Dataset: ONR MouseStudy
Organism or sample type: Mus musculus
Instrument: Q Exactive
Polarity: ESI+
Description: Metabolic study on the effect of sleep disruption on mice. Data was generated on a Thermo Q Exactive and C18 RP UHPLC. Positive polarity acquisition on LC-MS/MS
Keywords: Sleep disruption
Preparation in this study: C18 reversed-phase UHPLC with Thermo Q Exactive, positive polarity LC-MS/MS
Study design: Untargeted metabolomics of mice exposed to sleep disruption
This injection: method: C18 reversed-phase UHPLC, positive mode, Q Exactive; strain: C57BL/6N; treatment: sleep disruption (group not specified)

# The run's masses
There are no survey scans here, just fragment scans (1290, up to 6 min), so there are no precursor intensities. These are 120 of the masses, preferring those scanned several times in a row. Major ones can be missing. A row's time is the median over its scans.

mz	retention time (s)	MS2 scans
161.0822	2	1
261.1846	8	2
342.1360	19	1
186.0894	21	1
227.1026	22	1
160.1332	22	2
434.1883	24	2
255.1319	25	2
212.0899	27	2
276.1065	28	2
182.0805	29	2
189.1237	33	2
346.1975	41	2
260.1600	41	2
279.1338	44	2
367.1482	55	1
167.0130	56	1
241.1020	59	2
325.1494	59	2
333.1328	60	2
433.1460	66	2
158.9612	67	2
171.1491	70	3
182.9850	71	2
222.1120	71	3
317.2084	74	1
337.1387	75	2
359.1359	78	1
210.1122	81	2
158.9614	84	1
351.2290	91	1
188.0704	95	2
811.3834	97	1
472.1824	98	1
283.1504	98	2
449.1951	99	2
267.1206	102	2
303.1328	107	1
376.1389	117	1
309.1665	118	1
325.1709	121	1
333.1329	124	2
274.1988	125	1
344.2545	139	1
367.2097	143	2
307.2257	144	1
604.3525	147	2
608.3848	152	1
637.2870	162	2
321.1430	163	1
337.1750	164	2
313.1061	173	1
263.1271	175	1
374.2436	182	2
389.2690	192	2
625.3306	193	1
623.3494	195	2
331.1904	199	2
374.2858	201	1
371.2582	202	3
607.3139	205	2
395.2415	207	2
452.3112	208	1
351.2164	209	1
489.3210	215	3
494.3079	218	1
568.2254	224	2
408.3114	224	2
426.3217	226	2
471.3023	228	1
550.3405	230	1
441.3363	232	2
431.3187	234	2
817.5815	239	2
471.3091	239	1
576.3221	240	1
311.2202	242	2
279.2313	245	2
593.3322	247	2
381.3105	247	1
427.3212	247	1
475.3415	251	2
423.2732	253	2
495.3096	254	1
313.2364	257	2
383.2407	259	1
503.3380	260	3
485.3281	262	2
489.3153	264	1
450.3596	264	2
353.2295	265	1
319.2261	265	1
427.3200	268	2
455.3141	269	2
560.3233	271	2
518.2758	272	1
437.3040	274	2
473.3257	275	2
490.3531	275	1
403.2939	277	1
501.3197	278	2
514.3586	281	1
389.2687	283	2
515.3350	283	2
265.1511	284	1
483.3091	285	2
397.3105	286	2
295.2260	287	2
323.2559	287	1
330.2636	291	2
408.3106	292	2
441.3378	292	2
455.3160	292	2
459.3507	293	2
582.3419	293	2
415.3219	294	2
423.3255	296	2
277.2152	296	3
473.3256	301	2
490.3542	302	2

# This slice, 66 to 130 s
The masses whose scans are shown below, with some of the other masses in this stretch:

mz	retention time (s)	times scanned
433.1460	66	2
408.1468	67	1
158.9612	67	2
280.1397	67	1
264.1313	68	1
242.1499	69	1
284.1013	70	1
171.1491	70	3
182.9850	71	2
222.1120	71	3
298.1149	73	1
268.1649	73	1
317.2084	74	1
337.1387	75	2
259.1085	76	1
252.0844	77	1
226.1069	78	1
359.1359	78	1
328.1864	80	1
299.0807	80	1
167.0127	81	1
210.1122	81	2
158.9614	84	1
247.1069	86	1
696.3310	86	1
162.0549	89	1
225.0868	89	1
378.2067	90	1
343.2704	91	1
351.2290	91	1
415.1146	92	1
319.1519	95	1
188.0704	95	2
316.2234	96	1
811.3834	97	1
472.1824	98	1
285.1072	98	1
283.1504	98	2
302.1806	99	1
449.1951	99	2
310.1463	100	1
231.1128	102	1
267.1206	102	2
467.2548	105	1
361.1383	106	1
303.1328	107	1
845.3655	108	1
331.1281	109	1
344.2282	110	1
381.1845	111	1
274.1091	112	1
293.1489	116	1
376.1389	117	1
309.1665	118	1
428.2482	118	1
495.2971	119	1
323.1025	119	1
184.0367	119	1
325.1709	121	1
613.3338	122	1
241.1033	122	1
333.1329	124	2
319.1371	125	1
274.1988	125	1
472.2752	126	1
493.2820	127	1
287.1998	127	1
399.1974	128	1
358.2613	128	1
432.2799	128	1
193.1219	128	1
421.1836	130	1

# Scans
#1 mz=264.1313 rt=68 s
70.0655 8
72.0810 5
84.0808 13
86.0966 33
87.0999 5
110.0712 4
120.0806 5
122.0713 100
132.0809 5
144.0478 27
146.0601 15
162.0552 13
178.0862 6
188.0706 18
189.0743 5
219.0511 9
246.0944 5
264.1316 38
Likely formula C11H19N3O3 ([M+Na]+, ion C11H19N3NaO3+). Another ion of the same compound would help confirm this. Confidence 0.89.
Peaks:
  70.0655 = C4H8N+
  72.0810 = C4H10N+
  84.0808 = C5H10N+
  86.0966 = C5H12N+
  110.0712 = C5H8N3+
  120.0806 = C8H10N+
  122.0713 = C6H8N3+
  132.0809 = C9H10N+
  146.0601 = C9H8NO+
  162.0552 = C9H8NO2+
  178.0862 = C10H12NO2+
  264.1316 = precursor

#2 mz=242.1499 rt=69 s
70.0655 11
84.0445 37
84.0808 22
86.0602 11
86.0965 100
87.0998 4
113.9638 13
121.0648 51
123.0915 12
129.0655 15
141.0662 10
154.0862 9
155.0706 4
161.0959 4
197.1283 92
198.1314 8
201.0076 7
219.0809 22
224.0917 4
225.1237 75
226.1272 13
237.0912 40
Comes out with scan 1, and together they fit one molecule, C11H19N3O3, as [M+Na]+ there and [M+H]+ here. Tentatively CC(C)CC1NC(=O)C(CCC(N)=O)NC1=O or a related isomer (C11H19N3O3, [M+H]+). Confidence 0.50.
Peaks:
  70.0655 = C4H8N+
  84.0445 = C4H6NO+
  84.0808 = C5H10N+
  86.0602 = C4H8NO+
  86.0965 = C5H12N+
  121.0648 = C8H9O+
  123.0915 = C7H11N2+
  129.0655 = C5H9N2O2+
  141.0662 = C6H9N2O2+
  154.0862 = C8H12NO2+ (loss of C3H8N2O)
  197.1283 = C10H17N2O2+ (loss of CH3NO)
  225.1237 = C11H17N2O3+ (loss of NH3)

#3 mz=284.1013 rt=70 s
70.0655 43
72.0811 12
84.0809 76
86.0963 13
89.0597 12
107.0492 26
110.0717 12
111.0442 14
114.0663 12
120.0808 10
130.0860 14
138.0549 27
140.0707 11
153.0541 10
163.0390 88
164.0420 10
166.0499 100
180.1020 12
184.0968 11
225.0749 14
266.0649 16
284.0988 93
Fragments with one fitting formula: 140.0707 C7H10NO2+, 138.0549 C7H8NO2+, 120.0808 C8H10N+, 114.0663 C4H8N3O+, 111.0442 C6H7O2+, 107.0492 C7H7O+, 89.0597 C4H9O2+, 86.0963 C5H12N+, 84.0809 C5H10N+, 72.0811 C4H10N+, 70.0655 C4H8N+.

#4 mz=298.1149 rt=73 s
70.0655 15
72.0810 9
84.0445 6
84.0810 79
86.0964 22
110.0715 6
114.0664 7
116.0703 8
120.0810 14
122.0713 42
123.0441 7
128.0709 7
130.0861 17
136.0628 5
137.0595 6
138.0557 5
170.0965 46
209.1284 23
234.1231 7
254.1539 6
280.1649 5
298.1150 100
Tentative composition C14H17N3NaO3+. Another ion of the same compound would help confirm this. Confidence 0.62.
Peaks:
  70.0655 = C4H8N+
  72.0810 = C4H10N+
  84.0445 = C4H6NO+
  84.0810 = C5H10N+
  86.0964 = C5H12N+
  110.0715 = C5H8N3+
  114.0664 = C4H8N3O+
  116.0703 = C5H10NO2+
  120.0810 = C8H10N+
  122.0713 = C6H8N3+
  123.0441 = C7H7O2+
  128.0709 = C6H10NO2+
  130.0861 = C6H12NO2+
  137.0595 = C8H9O2+
  138.0557 = C7H8NO2+
  170.0965 = C12H12N+
  234.1231 = C12H16N3O2+ (loss of C2HNaO)
  298.1150 = precursor

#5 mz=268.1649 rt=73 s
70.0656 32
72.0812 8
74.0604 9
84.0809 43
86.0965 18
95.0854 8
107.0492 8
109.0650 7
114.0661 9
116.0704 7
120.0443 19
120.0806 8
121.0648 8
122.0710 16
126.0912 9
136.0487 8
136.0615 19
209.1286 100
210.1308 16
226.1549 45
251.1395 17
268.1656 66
Tentative composition C13H22N3O3+. Confidence 0.74.
Peaks:
  70.0656 = C4H8N+
  72.0812 = C4H10N+
  74.0604 = C3H8NO+
  84.0809 = C5H10N+
  86.0965 = C5H12N+
  95.0854 = C7H11+
  107.0492 = C7H7O+
  109.0650 = C7H9O+
  114.0661 = C4H8N3O+
  116.0704 = C5H10NO2+
  120.0443 = C7H6NO+
  120.0806 = C8H10N+
  121.0648 = C8H9O+
  122.0710 = C6H8N3+
  126.0912 = C7H12NO+
  209.1286 = C11H17N2O2+ (loss of C2H5NO)
  226.1549 = C11H20N3O2+ (loss of C2H2O)
  251.1395 = C13H19N2O3+ (loss of NH3)
  268.1656 = precursor

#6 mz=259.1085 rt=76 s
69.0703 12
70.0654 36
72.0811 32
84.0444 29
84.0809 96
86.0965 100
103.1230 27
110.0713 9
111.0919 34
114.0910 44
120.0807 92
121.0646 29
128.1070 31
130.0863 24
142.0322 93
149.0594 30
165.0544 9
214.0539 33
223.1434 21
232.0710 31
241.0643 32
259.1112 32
Fragments with one fitting formula: 120.0807 C8H10N+, 111.0919 C6H11N2+, 110.0713 C5H8N3+, 103.1230 C5H15N2+, 84.0809 C5H10N+, 84.0444 C4H6NO+, 72.0811 C4H10N+, 70.0654 C4H8N+, 69.0703 C5H9+.

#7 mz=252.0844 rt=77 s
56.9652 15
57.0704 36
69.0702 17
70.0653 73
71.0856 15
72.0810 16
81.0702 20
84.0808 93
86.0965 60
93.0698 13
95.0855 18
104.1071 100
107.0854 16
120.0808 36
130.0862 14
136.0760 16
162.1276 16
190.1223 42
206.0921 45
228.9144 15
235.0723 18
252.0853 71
Fragments with one fitting formula: 136.0760 C8H10NO+, 130.0862 C6H12NO2+, 120.0808 C8H10N+, 95.0855 C7H11+, 93.0698 C7H9+, 86.0965 C5H12N+, 84.0808 C5H10N+, 81.0702 C6H9+, 72.0810 C4H10N+, 71.0856 C5H11+, 70.0653 C4H8N+, 69.0702 C5H9+, 57.0704 C4H9+.

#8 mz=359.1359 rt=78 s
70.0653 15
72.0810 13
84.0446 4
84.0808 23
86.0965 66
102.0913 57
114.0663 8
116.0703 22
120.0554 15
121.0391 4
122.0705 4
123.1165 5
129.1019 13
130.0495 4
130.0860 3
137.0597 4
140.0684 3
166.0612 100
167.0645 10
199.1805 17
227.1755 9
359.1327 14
Fragments with one fitting formula: 120.0554 C6H6N3+, 116.0703 C5H10NO2+, 114.0663 C4H8N3O+, 102.0913 C5H12NO+, 86.0965 C5H12N+, 84.0808 C5H10N+, 72.0810 C4H10N+, 70.0653 C4H8N+.

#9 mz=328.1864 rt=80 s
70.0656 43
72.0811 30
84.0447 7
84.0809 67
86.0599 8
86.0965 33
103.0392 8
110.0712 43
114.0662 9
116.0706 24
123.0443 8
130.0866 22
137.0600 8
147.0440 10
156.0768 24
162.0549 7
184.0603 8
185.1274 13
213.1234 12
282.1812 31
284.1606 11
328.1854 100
Likely formula C15H25N3O5 ([M+H]+, ion C15H26N3O5+). Confidence 0.73.
Peaks:
  70.0656 = C4H8N+
  72.0811 = C4H10N+
  84.0447 = C4H6NO+
  84.0809 = C5H10N+
  86.0599 = C4H8NO+
  86.0965 = C5H12N+
  103.0392 = C4H7O3+
  110.0712 = C5H8N3+
  114.0662 = C4H8N3O+
  116.0706 = C5H10NO2+
  123.0443 = C7H7O2+
  130.0866 = C6H12NO2+
  137.0600 = C8H9O2+
  147.0440 = C9H7O2+
  156.0768 = C6H10N3O2+
  162.0549 = C9H8NO2+
  184.0603 = C8H10NO4+
  213.1234 = C10H17N2O3+
  282.1812 = C14H24N3O3+ (loss of CH2O2)
  284.1606 = C13H22N3O4+ (loss of C2H4O)
  328.1854 = precursor

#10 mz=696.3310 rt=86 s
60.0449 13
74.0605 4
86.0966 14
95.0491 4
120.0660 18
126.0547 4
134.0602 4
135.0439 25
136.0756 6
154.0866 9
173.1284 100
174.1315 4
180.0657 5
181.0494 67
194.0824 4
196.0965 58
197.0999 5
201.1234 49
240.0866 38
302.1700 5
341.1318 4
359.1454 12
Fragments with one fitting formula: 173.1284 C8H17N2O2+, 154.0866 C8H12NO2+, 136.0756 C8H10NO+, 120.0660 C4H10NO3+, 86.0966 C5H12N+, 60.0449 C2H6NO+.

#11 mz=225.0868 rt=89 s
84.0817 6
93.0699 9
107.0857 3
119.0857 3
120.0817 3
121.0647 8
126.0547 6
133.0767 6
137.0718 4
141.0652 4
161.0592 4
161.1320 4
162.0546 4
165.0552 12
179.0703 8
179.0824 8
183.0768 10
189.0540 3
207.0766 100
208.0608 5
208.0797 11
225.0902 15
Likely formula C10H12N2O4 ([M+H]+, ion C10H13N2O4+). Confidence 0.90.
Peaks:
  84.0817 = C5H10N+
  93.0699 = C7H9+
  121.0647 = C8H9O+
  126.0547 = C6H8NO2+ (loss of C4H5NO2)
  133.0767 = C8H9N2+ (loss of C2H4O4)
  137.0718 = C7H9N2O+ (loss of C3H4O3)
  141.0652 = C6H9N2O2+ (loss of C4H4O2)
  165.0552 = C9H9O3+ (loss of CH4N2O)
  179.0824 = C9H11N2O2+ (loss of CH2O2)
  183.0768 = C8H11N2O3+ (loss of C2H2O)
  207.0766 = C10H11N2O3+ (loss of H2O)
  208.0608 = C10H10NO4+ (loss of NH3)

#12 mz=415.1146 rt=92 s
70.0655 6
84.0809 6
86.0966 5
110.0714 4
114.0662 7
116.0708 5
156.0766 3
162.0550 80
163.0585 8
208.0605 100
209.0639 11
The ion is C20H19N2O8+. Confidence 0.98.
Peaks:
  70.0655 = C4H8N+
  84.0809 = C5H10N+
  116.0708 = C5H10NO2+
  162.0550 = C9H8NO2+
  208.0605 = C10H10NO4+

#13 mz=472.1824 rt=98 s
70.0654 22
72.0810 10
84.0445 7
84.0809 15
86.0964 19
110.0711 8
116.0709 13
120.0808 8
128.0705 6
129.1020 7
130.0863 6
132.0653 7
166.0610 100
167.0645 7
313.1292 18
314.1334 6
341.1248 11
Fragments with one fitting formula: 132.0653 C5H10NO3+, 130.0863 C6H12NO2+, 128.0705 C6H10NO2+, 120.0808 C8H10N+, 116.0709 C5H10NO2+, 110.0711 C5H8N3+, 86.0964 C5H12N+, 84.0809 C5H10N+, 84.0445 C4H6NO+, 72.0810 C4H10N+, 70.0654 C4H8N+. Tentative formulas, best first: C22H26N5O7+ 0.12.

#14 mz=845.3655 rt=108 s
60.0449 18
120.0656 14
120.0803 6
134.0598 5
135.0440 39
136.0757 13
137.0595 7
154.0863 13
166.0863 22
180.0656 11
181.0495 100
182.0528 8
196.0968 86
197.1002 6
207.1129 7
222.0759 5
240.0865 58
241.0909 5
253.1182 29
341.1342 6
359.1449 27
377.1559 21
Fragments with one fitting formula: 154.0863 C8H12NO2+, 136.0757 C8H10NO+, 120.0803 C8H10N+, 120.0656 C4H10NO3+, 60.0449 C2H6NO+.

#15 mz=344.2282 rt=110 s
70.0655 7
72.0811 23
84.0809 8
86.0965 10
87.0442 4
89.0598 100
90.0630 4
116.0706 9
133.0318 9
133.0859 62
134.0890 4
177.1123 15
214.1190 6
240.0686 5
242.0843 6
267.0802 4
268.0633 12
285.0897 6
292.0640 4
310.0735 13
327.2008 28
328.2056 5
The ion is C14H34NO8+. Confidence 1.00. Likely class: Organooxygen compounds.
Peaks:
  89.0598 = C4H9O2+
  133.0859 = C6H13O3+
  177.1123 = C8H17O4+
  327.2008 = C14H31O8+ (loss of NH3)

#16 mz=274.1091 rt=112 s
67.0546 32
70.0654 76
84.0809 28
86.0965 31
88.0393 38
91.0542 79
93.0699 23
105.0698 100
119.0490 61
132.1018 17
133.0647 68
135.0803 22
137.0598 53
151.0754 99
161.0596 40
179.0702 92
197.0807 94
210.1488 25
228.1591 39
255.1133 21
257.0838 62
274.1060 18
The ion is C12H20NO4S+. Confidence 0.92.
Peaks:
  67.0546 = C5H7+
  70.0654 = C4H8N+
  84.0809 = C5H10N+
  86.0965 = C5H12N+
  88.0393 = C3H6NO2+
  91.0542 = C7H7+
  93.0699 = C7H9+
  105.0698 = C8H9+
  119.0490 = C8H7O+
  132.1018 = C6H14NO2+
  133.0647 = C9H9O+
  135.0803 = C9H11O+
  137.0598 = C8H9O2+
  151.0754 = C9H11O2+
  161.0596 = C10H9O2+
  179.0702 = C10H11O3+
  197.0807 = C10H13O4+ (loss of C2H7NS)
  210.1488 = C12H20NO2+ (loss of O2S)
  257.0838 = C12H17O4S+ (loss of NH3)

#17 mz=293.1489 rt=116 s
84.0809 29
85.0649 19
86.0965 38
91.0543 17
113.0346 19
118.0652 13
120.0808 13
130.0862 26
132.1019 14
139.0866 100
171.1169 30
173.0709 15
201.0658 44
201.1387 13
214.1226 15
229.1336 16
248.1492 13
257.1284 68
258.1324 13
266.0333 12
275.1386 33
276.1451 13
Likely formula C15H20N2O4 ([M+H]+, ion C15H21N2O4+). Confidence 0.78.
Peaks:
  84.0809 = C5H10N+
  85.0649 = C5H9O+
  86.0965 = C5H12N+
  91.0543 = C7H7+
  113.0346 = C4H5N2O2+
  118.0652 = C8H8N+
  120.0808 = C8H10N+
  130.0862 = C6H12NO2+
  132.1019 = C6H14NO2+
  139.0866 = C7H11N2O+
  171.1169 = C13H15+
  173.0709 = C10H9N2O+
  201.1387 = C13H17N2+ (loss of C2H4O4)
  214.1226 = C14H16NO+ (loss of CH5NO3)
  229.1336 = C14H17N2O+ (loss of CH2O2 + H2O)
  257.1284 = C15H17N2O2+ (loss of 2 H2O)
  275.1386 = C15H19N2O3+ (loss of H2O)

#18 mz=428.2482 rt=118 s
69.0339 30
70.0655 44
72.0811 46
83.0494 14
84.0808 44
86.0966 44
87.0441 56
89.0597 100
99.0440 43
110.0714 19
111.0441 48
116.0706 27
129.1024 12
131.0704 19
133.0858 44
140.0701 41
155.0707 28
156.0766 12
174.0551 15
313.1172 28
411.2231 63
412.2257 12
The ion is C18H38NO10+. Confidence 0.94.
Peaks:
  69.0339 = C4H5O+
  83.0494 = C5H7O+
  87.0441 = C4H7O2+
  89.0597 = C4H9O2+
  99.0440 = C5H7O2+
  111.0441 = C6H7O2+
  131.0704 = C6H11O3+
  133.0858 = C6H13O3+
  155.0707 = C8H11O3+
  174.0551 = C10H8NO2+
  411.2231 = C18H35O10+ (loss of NH3)

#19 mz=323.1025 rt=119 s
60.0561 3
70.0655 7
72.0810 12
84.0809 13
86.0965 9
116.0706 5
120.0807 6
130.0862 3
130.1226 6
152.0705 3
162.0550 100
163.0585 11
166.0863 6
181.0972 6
The ion is C18H15N2O4+. Confidence 0.99.
Peaks:
  70.0655 = C4H8N+
  120.0807 = C8H10N+
  162.0550 = C9H8NO2+

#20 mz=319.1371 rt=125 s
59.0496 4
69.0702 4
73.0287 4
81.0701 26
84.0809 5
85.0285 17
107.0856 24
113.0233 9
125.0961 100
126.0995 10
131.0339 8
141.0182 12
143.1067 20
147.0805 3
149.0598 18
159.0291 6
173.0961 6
The ion is C14H23O8+. Confidence 0.99.
Peaks:
  59.0496 = C3H7O+
  73.0287 = C3H5O2+
  81.0701 = C6H9+
  85.0285 = C4H5O2+
  107.0856 = C8H11+
  113.0233 = C5H5O3+
  125.0961 = C8H13O+
  131.0339 = C5H7O4+
  141.0182 = C6H5O4+
  143.1067 = C8H15O2+
  149.0598 = C9H9O2+
  159.0291 = C6H7O5+
  173.0961 = C12H13O+

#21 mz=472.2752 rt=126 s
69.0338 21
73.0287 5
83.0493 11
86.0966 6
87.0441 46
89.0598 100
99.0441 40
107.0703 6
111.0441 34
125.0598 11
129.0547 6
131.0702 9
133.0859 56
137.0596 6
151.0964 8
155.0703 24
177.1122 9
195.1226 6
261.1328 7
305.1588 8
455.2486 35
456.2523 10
Likely formula C20H38O11 ([M+NH4]+, ion C20H42NO11+). Confidence 0.97.
Ranked candidates for C20H38O11 [M+NH4]+:
  0.12 OCCOCCOCCOCCOC1COC2C(OCCOCCOCCO)COC12 (in silico)
  0.03 OCCOCCOCCOCCOC=COC=COCCOCCOCCOCCO (in silico)
  0.85 none of these
Peaks:
  69.0338 = C4H5O+
  73.0287 = C3H5O2+
  83.0493 = C5H7O+
  87.0441 = C4H7O2+
  89.0598 = C4H9O2+
  99.0441 = C5H7O2+
  107.0703 = C4H11O3+
  111.0441 = C6H7O2+
  125.0598 = C7H9O2+
  129.0547 = C6H9O3+
  131.0702 = C6H11O3+
  133.0859 = C6H13O3+
  137.0596 = C8H9O2+
  151.0964 = C6H15O4+
  155.0703 = C8H11O3+
  177.1122 = C8H17O4+
  195.1226 = C8H19O5+
  455.2486 = C20H39O11+ (loss of NH3)

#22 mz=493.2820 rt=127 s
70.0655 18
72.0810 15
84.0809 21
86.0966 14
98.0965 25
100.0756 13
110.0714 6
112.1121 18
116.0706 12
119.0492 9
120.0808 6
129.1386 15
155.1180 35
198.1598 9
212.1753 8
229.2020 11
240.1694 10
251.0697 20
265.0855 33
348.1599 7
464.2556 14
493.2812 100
Tentatively O=C1C2c3cc(ccc3OC2c2ccc(O)cc2)C2CC(O)=NCCCN1CCCCNCCCN2 or a related isomer (C28H36N4O4, [M+H]+). Confidence 0.51.
Ranked candidates for C28H36N4O4 [M+H]+:
  0.37 O=C1C2c3cc(ccc3OC2c2ccc(O)cc2)C2CC(O)=NCCCN1CCCCNCCCN2
  0.06 O=C1CC2NCCCNCCCCN(CCCN1)C(=O)C=Cc1ccc(O)c(c1)Oc1ccc2cc1
  0.04 O=C1CC2NCCCCNCCCN(CCCN1)C(=O)C1c3cc2ccc3OC1c1ccc(O)cc1
  0.04 O=C1CC2NCCCNCCCCN(CCCN1)C(=O)C1c3c(cccc32)OC1c1ccc(O)cc1
  0.49 none of these
Peaks:
  70.0655 = C4H8N+
  72.0810 = C4H10N+
  84.0809 = C5H10N+
  86.0966 = C5H12N+
  98.0965 = C6H12N+
  100.0756 = C5H10NO+
  110.0714 = C5H8N3+
  112.1121 = C7H14N+
  116.0706 = C5H10NO2+
  119.0492 = C8H7O+
  120.0808 = C8H10N+
  129.1386 = C7H17N2+
  155.1180 = C8H15N2O+
  198.1598 = C10H20N3O+
  212.1753 = C11H22N3O+
  229.2020 = C11H25N4O+
  251.0697 = C16H11O3+
  265.0855 = C17H13O3+
  348.1599 = C22H22NO3+
  464.2556 = C27H34N3O4+ (loss of CH3N)
  493.2812 = precursor

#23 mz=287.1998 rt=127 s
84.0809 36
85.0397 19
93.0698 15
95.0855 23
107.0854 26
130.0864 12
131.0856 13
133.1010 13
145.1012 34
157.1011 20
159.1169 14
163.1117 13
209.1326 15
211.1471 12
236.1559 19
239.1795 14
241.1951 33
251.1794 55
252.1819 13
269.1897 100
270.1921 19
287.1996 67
Precursor loses H2O to 269.1897, 2 H2O to 251.1794, CH2O2 to 241.1951. Fragments with one fitting formula: 163.1117 C11H15O+, 159.1169 C12H15+, 157.1011 C12H13+, 145.1012 C11H13+, 133.1010 C10H13+, 131.0856 C10H11+, 107.0854 C8H11+, 95.0855 C7H11+, 93.0698 C7H9+, 85.0397 C3H5N2O+, 84.0809 C5H10N+.

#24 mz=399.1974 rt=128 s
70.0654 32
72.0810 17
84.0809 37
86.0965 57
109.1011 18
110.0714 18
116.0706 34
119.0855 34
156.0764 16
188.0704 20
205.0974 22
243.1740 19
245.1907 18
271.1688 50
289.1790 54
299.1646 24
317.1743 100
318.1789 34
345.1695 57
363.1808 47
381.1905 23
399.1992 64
Fragments with one fitting formula: 156.0764 C6H10N3O2+, 119.0855 C9H11+, 116.0706 C5H10NO2+, 110.0714 C5H8N3+, 109.1011 C8H13+, 86.0965 C5H12N+, 84.0809 C5H10N+, 72.0810 C4H10N+, 70.0654 C4H8N+.

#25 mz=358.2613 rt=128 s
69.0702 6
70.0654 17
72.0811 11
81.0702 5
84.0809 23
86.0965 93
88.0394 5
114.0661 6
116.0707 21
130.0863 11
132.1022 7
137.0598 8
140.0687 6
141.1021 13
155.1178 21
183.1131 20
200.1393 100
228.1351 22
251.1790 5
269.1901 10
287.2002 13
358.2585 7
Fragments with one fitting formula: 155.1178 C8H15N2O+, 141.1021 C7H13N2O+, 132.1022 C6H14NO2+, 130.0863 C6H12NO2+, 116.0707 C5H10NO2+, 114.0661 C4H8N3O+, 86.0965 C5H12N+, 84.0809 C5H10N+, 72.0811 C4H10N+, 70.0654 C4H8N+, 69.0702 C5H9+.

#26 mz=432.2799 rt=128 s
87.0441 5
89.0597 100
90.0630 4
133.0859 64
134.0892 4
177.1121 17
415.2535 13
Likely Nonaethylene glycol, OCCOCCOCCOCCOCCOCCOCCOCCOCCO (C18H38O10, [M+NH4]+). Confidence 0.88. Likely class: Organooxygen compounds.
Ranked candidates for C18H38O10 [M+NH4]+:
  0.88 Nonaethylene glycol, OCCOCCOCCOCCOCCOCCOCCOCCOCCO
  0.12 none of these
Peaks:
  87.0441 = C4H7O2+
  89.0597 = C4H9O2+ (*CCOCCO)
  133.0859 = C6H13O3+ (*CCOCCOCCO)
  177.1121 = C8H17O4+ (*CCOCCOCCOCCO)
  415.2535 = C18H39O10+ (loss of NH3)

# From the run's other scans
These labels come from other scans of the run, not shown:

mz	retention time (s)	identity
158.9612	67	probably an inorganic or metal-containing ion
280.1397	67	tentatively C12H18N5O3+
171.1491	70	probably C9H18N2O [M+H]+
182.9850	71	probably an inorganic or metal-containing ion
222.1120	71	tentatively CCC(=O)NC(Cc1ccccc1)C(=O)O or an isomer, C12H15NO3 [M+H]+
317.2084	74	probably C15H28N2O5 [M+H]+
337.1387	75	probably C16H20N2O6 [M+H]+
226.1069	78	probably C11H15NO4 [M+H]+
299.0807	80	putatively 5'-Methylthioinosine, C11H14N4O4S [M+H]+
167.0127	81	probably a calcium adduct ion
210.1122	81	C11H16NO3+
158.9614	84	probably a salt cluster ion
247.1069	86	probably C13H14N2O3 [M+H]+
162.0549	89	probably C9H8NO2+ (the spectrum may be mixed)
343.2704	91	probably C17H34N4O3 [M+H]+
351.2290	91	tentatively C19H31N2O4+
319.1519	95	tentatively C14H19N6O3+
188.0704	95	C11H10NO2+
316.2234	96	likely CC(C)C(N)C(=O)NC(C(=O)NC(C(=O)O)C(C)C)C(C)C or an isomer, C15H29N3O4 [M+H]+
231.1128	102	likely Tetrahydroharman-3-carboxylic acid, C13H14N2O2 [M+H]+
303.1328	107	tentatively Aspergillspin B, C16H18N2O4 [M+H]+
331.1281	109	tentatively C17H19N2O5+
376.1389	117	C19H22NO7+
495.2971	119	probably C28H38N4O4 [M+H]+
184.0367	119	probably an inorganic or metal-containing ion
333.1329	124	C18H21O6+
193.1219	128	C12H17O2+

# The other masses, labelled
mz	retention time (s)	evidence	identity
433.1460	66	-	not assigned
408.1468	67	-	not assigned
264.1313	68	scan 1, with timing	probably [M+Na]+ of the molecule that gives 242.1499 (tentatively CC(C)CC1NC(=O)C(CCC(N)=O)NC1=O or an isomer)
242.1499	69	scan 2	tentatively CC(C)CC1NC(=O)C(CCC(N)=O)NC1=O or an isomer, C11H19N3O3 [M+H]+
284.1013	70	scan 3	not assigned
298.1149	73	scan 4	tentatively C14H17N3NaO3+
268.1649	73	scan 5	tentatively C13H22N3O3+
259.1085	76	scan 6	not assigned
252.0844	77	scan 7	not assigned
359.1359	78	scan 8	not assigned
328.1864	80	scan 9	probably C15H25N3O5 [M+H]+
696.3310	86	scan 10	not assigned
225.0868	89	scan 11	probably C10H12N2O4 [M+H]+
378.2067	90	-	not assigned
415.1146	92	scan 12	C20H19N2O8+
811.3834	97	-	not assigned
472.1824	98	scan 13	not assigned
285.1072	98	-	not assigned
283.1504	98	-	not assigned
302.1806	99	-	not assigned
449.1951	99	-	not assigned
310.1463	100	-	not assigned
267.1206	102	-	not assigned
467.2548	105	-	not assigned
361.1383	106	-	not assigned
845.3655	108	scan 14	not assigned
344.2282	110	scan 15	C14H34NO8+
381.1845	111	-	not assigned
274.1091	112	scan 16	C12H20NO4S+
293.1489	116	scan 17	probably C15H20N2O4 [M+H]+
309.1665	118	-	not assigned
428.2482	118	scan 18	C18H38NO10+, in a PEG-type series, so probably a contaminant
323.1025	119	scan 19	C18H15N2O4+
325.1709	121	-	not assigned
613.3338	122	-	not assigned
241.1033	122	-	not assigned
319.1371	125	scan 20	C14H23O8+
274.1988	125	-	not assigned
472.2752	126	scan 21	probably C20H38O11 [M+NH4]+, in a PEG-type series, so probably a contaminant
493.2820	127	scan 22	tentatively O=C1C2c3cc(ccc3OC2c2ccc(O)cc2)C2CC(O)=NCCCN1CCCCNCCCN2 or an isomer, C28H36N4O4 [M+H]+
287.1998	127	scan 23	not assigned
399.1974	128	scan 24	not assigned
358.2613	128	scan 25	not assigned
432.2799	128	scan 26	likely Nonaethylene glycol, C18H38O10 [M+NH4]+, usually a lab contaminant
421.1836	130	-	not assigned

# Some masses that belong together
- At 69 s, 2 masses probably come from one molecule, tentatively CC(C)CC1NC(=O)C(CCC(N)=O)NC1=O or an isomer (C11H19N3O3): 242.1499 [M+H]+ and 264.1313 [M+Na]+.